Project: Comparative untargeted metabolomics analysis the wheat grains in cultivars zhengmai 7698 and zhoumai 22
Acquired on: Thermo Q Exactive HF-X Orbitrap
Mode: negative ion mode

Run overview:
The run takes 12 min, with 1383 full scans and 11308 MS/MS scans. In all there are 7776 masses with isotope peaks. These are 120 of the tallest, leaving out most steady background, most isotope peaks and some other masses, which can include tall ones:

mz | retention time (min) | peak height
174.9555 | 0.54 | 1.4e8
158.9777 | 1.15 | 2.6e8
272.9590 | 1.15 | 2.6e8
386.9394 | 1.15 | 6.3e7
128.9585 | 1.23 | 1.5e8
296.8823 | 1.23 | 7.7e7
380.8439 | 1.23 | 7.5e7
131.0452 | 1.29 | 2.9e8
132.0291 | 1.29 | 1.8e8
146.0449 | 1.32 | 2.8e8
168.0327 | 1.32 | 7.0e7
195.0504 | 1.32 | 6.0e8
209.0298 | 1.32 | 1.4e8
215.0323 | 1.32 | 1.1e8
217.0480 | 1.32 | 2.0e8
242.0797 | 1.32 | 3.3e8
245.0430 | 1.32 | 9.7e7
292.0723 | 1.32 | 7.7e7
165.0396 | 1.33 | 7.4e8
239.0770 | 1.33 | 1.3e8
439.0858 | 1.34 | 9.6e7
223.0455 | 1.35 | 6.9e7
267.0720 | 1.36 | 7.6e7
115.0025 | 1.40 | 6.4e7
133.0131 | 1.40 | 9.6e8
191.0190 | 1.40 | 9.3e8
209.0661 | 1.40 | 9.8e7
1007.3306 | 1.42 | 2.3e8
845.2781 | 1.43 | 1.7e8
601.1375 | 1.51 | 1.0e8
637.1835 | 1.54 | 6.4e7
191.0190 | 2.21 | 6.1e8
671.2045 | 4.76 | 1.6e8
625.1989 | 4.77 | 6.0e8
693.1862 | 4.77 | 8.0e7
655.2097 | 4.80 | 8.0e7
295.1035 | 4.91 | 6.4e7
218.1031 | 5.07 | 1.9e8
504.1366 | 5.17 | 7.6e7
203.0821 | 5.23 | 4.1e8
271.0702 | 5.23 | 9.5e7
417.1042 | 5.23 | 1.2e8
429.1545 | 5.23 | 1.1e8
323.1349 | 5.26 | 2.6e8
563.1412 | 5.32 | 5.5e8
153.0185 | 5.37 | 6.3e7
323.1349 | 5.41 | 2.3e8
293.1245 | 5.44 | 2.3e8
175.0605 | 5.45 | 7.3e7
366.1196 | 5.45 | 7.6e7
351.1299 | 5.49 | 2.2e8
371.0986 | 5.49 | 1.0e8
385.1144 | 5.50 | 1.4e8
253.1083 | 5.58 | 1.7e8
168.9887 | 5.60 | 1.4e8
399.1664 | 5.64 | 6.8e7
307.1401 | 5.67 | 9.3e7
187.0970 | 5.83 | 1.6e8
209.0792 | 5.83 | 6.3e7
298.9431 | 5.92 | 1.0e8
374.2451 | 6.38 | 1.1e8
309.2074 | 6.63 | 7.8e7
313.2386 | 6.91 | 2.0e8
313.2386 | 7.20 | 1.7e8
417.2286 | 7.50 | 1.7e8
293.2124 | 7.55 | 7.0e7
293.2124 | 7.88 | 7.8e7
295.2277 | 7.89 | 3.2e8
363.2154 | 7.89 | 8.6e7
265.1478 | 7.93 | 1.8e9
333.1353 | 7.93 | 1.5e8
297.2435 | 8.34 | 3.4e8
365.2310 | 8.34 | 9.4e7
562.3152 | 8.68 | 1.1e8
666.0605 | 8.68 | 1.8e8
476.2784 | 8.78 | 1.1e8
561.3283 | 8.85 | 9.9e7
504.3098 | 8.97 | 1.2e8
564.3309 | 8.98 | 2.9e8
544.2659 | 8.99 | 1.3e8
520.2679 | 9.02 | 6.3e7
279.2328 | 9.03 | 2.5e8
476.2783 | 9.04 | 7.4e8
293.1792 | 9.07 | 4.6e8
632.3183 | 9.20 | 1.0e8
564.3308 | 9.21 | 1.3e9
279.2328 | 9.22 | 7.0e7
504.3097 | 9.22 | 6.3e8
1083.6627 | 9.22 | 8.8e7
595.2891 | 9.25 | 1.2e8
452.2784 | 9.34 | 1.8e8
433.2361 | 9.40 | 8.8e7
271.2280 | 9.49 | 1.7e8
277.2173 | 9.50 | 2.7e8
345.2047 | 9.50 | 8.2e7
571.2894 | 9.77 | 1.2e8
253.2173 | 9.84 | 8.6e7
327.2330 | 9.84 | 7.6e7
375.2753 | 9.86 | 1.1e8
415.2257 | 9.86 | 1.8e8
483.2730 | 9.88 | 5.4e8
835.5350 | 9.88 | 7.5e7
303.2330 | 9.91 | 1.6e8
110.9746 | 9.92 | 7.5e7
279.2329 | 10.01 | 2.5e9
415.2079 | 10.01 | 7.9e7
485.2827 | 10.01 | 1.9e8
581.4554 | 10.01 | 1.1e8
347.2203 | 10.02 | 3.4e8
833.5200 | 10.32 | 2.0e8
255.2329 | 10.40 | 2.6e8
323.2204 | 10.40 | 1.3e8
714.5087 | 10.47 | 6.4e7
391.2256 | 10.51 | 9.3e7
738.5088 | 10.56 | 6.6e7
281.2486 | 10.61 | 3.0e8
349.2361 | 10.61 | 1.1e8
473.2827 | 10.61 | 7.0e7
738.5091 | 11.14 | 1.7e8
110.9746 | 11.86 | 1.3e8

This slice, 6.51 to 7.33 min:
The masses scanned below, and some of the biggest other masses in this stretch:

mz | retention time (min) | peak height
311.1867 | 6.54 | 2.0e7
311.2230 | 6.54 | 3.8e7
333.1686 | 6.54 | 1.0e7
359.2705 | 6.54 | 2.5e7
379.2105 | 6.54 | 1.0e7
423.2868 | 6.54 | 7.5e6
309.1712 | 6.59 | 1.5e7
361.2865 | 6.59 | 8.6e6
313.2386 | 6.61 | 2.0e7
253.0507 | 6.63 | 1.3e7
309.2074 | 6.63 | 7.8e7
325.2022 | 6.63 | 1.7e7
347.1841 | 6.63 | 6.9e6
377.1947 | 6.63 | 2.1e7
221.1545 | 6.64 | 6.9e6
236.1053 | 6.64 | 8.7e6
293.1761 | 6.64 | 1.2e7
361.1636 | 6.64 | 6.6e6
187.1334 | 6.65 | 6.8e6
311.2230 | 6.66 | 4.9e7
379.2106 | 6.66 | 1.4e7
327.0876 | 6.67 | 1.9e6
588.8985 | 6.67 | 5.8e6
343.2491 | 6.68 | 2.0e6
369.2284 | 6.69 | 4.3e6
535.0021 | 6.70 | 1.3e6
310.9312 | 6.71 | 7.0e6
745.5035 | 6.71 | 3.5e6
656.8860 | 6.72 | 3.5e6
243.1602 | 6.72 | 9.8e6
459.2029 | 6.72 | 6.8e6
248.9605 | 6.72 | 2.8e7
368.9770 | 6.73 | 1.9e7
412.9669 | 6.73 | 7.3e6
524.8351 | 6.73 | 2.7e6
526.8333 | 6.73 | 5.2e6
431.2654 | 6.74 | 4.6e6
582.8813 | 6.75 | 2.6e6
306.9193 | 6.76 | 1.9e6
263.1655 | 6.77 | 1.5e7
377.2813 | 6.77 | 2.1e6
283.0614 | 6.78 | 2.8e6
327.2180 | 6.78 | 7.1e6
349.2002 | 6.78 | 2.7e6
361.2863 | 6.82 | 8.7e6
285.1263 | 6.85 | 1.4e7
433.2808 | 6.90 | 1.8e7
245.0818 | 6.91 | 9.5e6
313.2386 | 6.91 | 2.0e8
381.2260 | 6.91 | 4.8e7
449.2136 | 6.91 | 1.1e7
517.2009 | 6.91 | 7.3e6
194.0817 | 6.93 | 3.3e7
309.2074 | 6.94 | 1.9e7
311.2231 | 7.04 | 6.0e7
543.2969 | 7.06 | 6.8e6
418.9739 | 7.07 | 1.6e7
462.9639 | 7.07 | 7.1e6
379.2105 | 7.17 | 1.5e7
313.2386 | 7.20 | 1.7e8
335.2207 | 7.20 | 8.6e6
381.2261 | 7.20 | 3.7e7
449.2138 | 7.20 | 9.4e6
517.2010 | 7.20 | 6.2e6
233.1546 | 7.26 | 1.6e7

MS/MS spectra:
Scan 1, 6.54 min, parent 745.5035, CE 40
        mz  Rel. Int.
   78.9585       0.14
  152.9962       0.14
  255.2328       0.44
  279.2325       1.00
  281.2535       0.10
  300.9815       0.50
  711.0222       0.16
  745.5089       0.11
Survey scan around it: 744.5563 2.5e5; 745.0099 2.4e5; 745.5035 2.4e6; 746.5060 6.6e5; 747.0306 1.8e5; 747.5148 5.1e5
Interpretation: Fragments are those of a phosphatidylglycerol (or its isomer BMP). Mass fits PG 16:0_18:2, C40H75O10P, as [M-H]-. Double-bond positions are not determined.
Annotated peaks: 78.9585 = O3P-

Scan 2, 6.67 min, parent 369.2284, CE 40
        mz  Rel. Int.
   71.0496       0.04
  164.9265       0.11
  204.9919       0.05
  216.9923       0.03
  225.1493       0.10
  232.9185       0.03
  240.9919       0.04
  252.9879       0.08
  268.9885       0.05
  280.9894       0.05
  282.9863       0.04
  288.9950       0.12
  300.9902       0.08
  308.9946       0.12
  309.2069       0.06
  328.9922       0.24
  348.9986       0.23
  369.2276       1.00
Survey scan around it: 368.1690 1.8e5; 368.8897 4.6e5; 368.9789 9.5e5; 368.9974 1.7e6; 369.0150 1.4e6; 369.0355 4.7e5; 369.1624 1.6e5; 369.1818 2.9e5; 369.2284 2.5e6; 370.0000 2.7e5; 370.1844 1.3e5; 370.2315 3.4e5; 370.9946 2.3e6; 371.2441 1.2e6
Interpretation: Tentative composition C20H33O6-. Another ion of the same compound would help confirm this. The spectrum may be mixed.

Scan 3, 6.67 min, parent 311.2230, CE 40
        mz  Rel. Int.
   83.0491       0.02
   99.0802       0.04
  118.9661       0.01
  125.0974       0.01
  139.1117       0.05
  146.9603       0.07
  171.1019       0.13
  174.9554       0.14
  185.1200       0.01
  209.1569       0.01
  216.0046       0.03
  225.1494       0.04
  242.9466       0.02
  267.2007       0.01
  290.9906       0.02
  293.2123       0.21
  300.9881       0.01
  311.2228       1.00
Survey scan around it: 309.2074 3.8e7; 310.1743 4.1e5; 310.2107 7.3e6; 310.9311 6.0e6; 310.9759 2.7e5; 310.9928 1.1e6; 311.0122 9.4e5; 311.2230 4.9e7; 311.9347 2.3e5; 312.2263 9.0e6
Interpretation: No formula scored well. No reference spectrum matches.

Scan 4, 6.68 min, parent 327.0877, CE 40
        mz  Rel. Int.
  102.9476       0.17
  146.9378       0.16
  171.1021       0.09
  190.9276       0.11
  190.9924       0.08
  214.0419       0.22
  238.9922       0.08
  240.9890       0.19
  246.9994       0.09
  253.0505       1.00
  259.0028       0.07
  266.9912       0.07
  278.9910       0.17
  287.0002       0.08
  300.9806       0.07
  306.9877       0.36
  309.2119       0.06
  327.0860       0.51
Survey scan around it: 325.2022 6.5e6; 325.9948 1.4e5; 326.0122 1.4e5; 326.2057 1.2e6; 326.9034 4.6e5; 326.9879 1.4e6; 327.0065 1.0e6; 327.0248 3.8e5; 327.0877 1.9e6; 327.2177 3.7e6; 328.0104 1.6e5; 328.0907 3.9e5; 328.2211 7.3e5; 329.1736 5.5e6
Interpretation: Tentative composition C18H15O6-. The spectrum may be mixed.

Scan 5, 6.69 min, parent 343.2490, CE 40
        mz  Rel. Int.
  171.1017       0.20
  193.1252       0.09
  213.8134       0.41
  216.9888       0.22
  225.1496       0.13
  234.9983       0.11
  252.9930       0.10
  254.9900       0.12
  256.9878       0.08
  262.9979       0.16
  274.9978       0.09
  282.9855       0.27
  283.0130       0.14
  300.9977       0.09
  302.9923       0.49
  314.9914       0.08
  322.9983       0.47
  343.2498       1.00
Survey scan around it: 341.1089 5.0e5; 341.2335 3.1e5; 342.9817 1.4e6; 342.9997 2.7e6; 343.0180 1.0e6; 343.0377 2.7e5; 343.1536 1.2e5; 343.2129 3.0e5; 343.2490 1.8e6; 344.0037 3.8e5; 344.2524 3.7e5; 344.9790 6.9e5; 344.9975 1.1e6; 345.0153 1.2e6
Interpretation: No formula scored well. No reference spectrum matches. The spectrum may be mixed.

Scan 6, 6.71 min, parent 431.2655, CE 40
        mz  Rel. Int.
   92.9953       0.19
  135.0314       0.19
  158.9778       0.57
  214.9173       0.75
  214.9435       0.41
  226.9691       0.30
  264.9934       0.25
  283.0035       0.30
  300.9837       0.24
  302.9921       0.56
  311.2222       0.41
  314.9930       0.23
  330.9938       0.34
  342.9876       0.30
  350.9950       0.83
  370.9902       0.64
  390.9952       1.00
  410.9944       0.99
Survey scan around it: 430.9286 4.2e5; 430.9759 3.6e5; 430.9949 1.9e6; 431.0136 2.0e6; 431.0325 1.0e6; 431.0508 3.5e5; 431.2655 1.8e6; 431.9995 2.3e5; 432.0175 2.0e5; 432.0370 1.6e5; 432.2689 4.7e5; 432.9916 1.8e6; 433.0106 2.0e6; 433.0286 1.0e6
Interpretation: Tentative composition C22H39O8-. Much of the strong signal is not assigned to this ion. The spectrum may be mixed.

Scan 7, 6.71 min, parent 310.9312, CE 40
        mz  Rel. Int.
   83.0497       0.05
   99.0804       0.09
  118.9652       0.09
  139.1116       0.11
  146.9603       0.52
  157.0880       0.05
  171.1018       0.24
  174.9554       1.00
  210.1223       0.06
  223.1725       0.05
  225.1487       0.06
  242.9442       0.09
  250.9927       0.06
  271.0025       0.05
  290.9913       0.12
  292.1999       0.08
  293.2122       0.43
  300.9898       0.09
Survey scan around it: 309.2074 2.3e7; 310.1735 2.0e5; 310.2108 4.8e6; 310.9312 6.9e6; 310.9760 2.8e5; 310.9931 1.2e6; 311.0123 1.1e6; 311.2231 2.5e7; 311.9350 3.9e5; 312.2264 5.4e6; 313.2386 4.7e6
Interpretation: Reads as inorganic or metal-containing ion. A better scan would help confirm this. The spectrum may be mixed.

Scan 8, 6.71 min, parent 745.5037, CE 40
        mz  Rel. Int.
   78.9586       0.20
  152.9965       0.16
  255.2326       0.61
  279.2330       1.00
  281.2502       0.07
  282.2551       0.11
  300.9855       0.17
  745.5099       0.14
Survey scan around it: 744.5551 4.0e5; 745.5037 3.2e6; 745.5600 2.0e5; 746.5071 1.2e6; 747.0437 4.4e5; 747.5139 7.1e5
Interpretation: Composition C40H74O10P-; not identified further.

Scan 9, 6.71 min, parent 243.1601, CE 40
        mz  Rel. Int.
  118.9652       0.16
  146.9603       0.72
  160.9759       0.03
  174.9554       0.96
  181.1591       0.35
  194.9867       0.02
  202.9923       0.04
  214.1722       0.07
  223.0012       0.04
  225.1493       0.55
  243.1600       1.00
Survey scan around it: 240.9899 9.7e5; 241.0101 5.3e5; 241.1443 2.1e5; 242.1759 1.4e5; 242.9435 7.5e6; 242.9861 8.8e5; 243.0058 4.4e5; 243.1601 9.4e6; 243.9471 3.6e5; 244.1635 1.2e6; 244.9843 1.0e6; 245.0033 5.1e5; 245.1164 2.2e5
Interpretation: Likely Brassylic acid, O=C(O)CCCCCCCCCCCC(=O)O or a close isomer (C13H24O4, [M-H]-).

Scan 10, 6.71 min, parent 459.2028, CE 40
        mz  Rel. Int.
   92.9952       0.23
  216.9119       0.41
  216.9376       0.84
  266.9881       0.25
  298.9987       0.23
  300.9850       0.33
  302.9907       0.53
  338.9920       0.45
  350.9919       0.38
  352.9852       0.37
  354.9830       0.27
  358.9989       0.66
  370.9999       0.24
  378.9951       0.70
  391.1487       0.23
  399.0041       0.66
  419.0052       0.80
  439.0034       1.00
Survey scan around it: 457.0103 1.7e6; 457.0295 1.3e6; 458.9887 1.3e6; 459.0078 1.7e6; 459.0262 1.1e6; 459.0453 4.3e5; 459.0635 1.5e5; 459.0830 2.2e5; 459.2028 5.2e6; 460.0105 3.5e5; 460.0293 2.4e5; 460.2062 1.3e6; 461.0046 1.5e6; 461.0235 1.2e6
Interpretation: Tentative composition C25H31O8-. Much of the strong signal is not assigned to this ion.

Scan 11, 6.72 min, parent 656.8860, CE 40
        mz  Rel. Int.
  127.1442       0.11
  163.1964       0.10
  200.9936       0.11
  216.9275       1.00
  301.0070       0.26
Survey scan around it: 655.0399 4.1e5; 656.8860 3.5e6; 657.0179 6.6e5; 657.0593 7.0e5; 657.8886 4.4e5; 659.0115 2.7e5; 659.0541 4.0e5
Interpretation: Reads as inorganic or metal-containing ion. A better scan would help confirm this.

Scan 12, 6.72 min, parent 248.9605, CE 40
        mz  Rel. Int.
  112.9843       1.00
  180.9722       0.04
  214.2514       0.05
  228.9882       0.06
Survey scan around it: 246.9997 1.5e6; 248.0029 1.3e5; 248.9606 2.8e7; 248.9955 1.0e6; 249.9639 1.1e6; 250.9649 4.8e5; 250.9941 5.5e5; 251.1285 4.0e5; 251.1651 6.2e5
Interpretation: Likely salt cluster ion: C4O4F6Na-.

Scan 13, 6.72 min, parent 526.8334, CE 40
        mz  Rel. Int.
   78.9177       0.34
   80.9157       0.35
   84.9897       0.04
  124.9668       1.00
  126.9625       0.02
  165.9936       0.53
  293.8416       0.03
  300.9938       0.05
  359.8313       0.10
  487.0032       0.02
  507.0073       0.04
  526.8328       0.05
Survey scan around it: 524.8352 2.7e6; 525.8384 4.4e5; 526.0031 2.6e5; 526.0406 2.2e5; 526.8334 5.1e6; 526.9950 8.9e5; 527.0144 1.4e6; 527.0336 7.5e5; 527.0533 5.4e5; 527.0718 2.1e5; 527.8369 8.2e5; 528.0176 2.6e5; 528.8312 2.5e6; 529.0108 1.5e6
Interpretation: Reads as inorganic or metal-containing ion.

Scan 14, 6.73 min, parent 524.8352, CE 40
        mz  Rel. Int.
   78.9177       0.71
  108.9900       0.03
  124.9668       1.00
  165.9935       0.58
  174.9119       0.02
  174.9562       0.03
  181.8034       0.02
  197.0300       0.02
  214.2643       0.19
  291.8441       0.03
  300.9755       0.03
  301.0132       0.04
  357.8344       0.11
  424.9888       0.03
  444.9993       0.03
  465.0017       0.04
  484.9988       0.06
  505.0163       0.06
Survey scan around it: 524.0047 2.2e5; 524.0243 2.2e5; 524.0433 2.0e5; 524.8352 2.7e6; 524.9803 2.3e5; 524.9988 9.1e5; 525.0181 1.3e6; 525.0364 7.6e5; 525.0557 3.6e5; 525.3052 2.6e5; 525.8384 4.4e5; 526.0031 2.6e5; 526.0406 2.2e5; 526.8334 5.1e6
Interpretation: Putatively Thifluzamide (C13H6Br2F6N2O2S, [M-H]-): Cc1nc(C(F)(F)F)c(C(=O)Nc2c(Br)cc(OC(F)(F)F)cc2Br)s1.
Annotated peaks: 174.9562 = C6H5BrF-; 165.9935 = C5H3F3NS-; 124.9668 = C3F3S-; 78.9177 = Br- bromide

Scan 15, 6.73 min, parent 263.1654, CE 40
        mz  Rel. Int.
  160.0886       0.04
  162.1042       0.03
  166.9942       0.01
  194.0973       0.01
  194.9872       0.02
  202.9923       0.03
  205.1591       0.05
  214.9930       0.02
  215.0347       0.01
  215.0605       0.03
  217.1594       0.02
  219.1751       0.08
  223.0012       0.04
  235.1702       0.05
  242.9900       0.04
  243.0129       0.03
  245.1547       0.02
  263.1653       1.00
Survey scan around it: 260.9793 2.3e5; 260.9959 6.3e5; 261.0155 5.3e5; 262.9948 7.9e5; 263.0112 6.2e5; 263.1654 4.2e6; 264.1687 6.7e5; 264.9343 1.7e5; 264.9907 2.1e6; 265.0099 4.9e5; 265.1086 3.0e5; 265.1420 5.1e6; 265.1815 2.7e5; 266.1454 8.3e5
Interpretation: Mass differences fit CO to 235.1702, CO2 to 219.1751, CH2O2 to 217.1594. No formula scored well. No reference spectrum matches.

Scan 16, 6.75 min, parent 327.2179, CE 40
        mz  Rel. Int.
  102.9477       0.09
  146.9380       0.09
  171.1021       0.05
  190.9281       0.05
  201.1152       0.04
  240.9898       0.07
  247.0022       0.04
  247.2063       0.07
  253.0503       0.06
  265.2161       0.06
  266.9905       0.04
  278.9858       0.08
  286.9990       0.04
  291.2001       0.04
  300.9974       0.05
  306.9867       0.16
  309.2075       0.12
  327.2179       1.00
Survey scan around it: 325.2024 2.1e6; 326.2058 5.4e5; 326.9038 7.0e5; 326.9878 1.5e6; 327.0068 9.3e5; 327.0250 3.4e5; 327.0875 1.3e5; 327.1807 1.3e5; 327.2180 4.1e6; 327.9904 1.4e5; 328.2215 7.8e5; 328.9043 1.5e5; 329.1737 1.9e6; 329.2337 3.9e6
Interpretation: No formula scored well. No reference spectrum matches.

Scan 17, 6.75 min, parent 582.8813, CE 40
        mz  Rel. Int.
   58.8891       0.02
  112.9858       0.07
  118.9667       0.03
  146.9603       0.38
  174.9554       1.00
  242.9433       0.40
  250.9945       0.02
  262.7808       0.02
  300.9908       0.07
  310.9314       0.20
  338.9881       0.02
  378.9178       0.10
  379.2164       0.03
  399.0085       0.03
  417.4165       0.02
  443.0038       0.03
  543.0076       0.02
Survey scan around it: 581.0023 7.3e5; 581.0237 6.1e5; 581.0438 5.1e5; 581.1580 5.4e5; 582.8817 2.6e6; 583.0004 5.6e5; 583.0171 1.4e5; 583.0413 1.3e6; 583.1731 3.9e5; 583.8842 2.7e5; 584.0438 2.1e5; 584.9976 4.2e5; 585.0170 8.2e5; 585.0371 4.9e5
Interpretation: Reads as inorganic or metal-containing ion.

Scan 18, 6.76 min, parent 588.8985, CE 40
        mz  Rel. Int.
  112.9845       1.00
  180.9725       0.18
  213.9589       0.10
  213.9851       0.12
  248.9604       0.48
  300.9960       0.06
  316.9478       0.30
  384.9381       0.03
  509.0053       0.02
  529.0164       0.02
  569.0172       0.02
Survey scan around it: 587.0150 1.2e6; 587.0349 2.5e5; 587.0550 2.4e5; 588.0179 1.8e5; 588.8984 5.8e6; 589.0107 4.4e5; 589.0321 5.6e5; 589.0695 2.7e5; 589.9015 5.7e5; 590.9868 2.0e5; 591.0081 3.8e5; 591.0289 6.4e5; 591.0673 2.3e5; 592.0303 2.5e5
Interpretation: Reads as inorganic or metal-containing ion.

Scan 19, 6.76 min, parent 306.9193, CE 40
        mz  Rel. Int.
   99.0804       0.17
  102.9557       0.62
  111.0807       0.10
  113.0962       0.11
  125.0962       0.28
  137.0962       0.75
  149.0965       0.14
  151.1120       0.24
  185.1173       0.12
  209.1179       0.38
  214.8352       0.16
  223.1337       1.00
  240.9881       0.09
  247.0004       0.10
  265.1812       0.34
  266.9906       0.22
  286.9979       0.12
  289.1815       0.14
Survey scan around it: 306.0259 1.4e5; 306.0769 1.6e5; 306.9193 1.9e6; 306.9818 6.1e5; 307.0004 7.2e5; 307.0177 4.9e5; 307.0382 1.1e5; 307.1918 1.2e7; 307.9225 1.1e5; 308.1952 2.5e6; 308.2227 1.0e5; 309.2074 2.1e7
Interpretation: Reads as inorganic or metal-containing ion. A better scan would help confirm this. The spectrum may be mixed.

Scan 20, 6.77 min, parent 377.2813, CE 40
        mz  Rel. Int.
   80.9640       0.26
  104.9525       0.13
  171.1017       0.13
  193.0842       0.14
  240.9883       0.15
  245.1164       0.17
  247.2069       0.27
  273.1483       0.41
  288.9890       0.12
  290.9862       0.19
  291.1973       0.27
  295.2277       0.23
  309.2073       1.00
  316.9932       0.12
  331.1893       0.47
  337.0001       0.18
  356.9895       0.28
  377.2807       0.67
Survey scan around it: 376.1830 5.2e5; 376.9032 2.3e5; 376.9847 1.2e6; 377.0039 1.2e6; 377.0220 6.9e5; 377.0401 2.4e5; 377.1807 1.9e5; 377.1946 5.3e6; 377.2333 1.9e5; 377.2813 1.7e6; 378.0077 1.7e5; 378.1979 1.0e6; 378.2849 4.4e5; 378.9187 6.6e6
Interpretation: No formula scored well. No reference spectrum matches. The spectrum may be mixed.

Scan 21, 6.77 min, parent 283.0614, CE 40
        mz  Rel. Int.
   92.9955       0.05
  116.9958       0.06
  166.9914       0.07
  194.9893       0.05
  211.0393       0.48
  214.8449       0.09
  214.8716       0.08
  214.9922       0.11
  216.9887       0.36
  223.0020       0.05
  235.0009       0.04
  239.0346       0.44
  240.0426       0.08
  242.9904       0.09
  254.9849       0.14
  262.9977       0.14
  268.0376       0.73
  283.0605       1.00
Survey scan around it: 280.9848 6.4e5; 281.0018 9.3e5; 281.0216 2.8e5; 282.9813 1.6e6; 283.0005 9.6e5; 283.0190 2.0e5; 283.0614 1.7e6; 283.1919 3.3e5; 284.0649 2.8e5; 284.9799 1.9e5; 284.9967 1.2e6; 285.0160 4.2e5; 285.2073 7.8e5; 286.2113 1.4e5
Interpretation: Likely formula C16H12O5 ([M-H]-, ion C16H11O5-). The spectrum may be mixed.

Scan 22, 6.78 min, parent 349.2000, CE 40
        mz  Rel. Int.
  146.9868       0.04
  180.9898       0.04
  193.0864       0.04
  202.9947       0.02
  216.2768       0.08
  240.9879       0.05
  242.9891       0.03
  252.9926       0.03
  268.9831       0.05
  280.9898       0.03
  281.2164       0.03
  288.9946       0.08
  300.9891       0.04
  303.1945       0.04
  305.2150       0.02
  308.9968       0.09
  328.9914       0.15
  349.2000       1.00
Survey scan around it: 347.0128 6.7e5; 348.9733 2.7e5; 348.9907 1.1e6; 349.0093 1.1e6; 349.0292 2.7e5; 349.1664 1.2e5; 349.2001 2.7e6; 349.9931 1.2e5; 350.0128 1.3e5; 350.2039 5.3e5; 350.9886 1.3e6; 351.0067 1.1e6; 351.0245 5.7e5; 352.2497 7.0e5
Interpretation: Tentative composition C20H29O5-. The spectrum may be mixed.

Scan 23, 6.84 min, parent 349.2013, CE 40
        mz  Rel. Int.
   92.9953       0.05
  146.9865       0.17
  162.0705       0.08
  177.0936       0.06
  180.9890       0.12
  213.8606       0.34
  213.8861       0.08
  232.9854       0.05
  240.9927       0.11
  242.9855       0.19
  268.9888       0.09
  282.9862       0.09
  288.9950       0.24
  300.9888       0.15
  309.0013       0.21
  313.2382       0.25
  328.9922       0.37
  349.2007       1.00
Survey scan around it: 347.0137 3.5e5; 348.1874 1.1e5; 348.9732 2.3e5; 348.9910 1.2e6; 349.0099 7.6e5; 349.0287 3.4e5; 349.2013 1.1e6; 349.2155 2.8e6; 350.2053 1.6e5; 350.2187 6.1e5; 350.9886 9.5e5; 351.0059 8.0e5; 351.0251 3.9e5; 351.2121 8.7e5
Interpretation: Tentative composition C20H29O5-. Much of the strong signal is not assigned to this ion. The spectrum may be mixed.

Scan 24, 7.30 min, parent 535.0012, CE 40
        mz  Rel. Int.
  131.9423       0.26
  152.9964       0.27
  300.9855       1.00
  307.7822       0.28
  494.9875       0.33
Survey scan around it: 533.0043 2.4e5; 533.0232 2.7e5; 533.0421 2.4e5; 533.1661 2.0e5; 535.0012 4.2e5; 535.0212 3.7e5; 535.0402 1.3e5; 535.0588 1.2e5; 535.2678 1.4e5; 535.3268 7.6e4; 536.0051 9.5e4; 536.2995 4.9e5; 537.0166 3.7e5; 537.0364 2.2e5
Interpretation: Reads as inorganic or metal-containing ion. The spectrum may be mixed.

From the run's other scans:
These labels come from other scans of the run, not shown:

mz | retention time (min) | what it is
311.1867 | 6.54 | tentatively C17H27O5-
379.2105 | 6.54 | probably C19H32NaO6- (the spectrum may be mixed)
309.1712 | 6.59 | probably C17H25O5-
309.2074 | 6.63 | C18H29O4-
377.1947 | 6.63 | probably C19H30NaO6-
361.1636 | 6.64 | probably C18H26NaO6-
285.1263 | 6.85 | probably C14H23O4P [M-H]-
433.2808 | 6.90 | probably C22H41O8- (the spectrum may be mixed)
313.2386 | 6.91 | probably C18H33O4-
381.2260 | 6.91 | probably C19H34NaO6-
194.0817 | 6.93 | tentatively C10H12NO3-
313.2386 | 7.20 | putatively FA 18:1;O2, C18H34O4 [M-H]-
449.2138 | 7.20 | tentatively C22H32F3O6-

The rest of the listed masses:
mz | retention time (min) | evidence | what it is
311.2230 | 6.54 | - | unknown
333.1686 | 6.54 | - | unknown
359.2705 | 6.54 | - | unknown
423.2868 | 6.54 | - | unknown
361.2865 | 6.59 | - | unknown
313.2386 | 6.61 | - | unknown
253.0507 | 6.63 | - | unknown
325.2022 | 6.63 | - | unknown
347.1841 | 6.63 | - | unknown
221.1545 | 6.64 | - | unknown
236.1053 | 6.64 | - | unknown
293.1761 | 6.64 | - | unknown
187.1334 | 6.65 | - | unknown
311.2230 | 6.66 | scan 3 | unknown
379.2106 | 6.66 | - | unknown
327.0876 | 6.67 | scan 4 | tentatively C18H15O6- (the spectrum may be mixed)
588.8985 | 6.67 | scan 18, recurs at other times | probably an inorganic or metal-containing ion (perhaps background, or a peak's tail)
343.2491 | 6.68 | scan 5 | unknown
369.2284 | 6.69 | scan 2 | tentatively C20H33O6- (the spectrum may be mixed)
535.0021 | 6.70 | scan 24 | probably an inorganic or metal-containing ion
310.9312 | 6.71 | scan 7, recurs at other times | probably an inorganic or metal-containing ion (perhaps background, or a peak's tail)
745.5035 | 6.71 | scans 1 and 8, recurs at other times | PG 16:0_18:2 or its isomer BMP, C40H75O10P [M-H]- (perhaps background, or a peak's tail)
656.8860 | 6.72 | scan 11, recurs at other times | probably an inorganic or metal-containing ion (perhaps background, or a peak's tail)
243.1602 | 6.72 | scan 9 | likely Brassylic acid or an isomer, C13H24O4 [M-H]-, usually a lab contaminant
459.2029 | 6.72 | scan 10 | tentatively C25H31O8- (the spectrum may be mixed)
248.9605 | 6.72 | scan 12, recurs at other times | probably a salt cluster ion (perhaps background, or a peak's tail)
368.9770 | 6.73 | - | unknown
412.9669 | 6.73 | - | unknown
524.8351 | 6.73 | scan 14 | putatively Thifluzamide, C13H6Br2F6N2O2S [M-H]-
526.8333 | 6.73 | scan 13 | probably an inorganic or metal-containing ion
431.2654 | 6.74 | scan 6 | tentatively C22H39O8- (the spectrum may be mixed)
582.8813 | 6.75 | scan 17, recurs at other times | probably an inorganic or metal-containing ion (perhaps background, or a peak's tail)
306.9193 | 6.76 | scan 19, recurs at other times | probably an inorganic or metal-containing ion (perhaps background, or a peak's tail)
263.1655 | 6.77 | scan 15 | unknown
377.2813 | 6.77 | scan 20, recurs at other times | unknown (perhaps background, or a peak's tail)
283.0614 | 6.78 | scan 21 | probably C16H12O5 [M-H]- (the spectrum may be mixed)
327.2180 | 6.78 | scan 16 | unknown
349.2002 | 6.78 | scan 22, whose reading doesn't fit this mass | unknown
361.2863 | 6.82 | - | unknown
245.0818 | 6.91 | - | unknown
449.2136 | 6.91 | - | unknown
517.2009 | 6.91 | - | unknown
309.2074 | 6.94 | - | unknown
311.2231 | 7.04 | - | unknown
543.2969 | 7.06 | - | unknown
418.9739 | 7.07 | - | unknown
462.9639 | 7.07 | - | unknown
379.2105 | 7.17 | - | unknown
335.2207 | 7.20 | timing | probably [M+Na-2H]- of the molecule that gives 313.2386 (putatively FA 18:1;O2)
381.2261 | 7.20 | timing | probably [M-H+HCOONa]- of the molecule that gives 313.2386 (putatively FA 18:1;O2)
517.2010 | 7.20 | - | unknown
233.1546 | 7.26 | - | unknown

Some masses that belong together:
- At 7.20 min, 3 masses probably come from one molecule, putatively FA 18:1;O2 (C18H34O4): 313.2386 [M-H]-, 335.2207 [M+Na-2H]- and 381.2261 [M-H+HCOONa]-.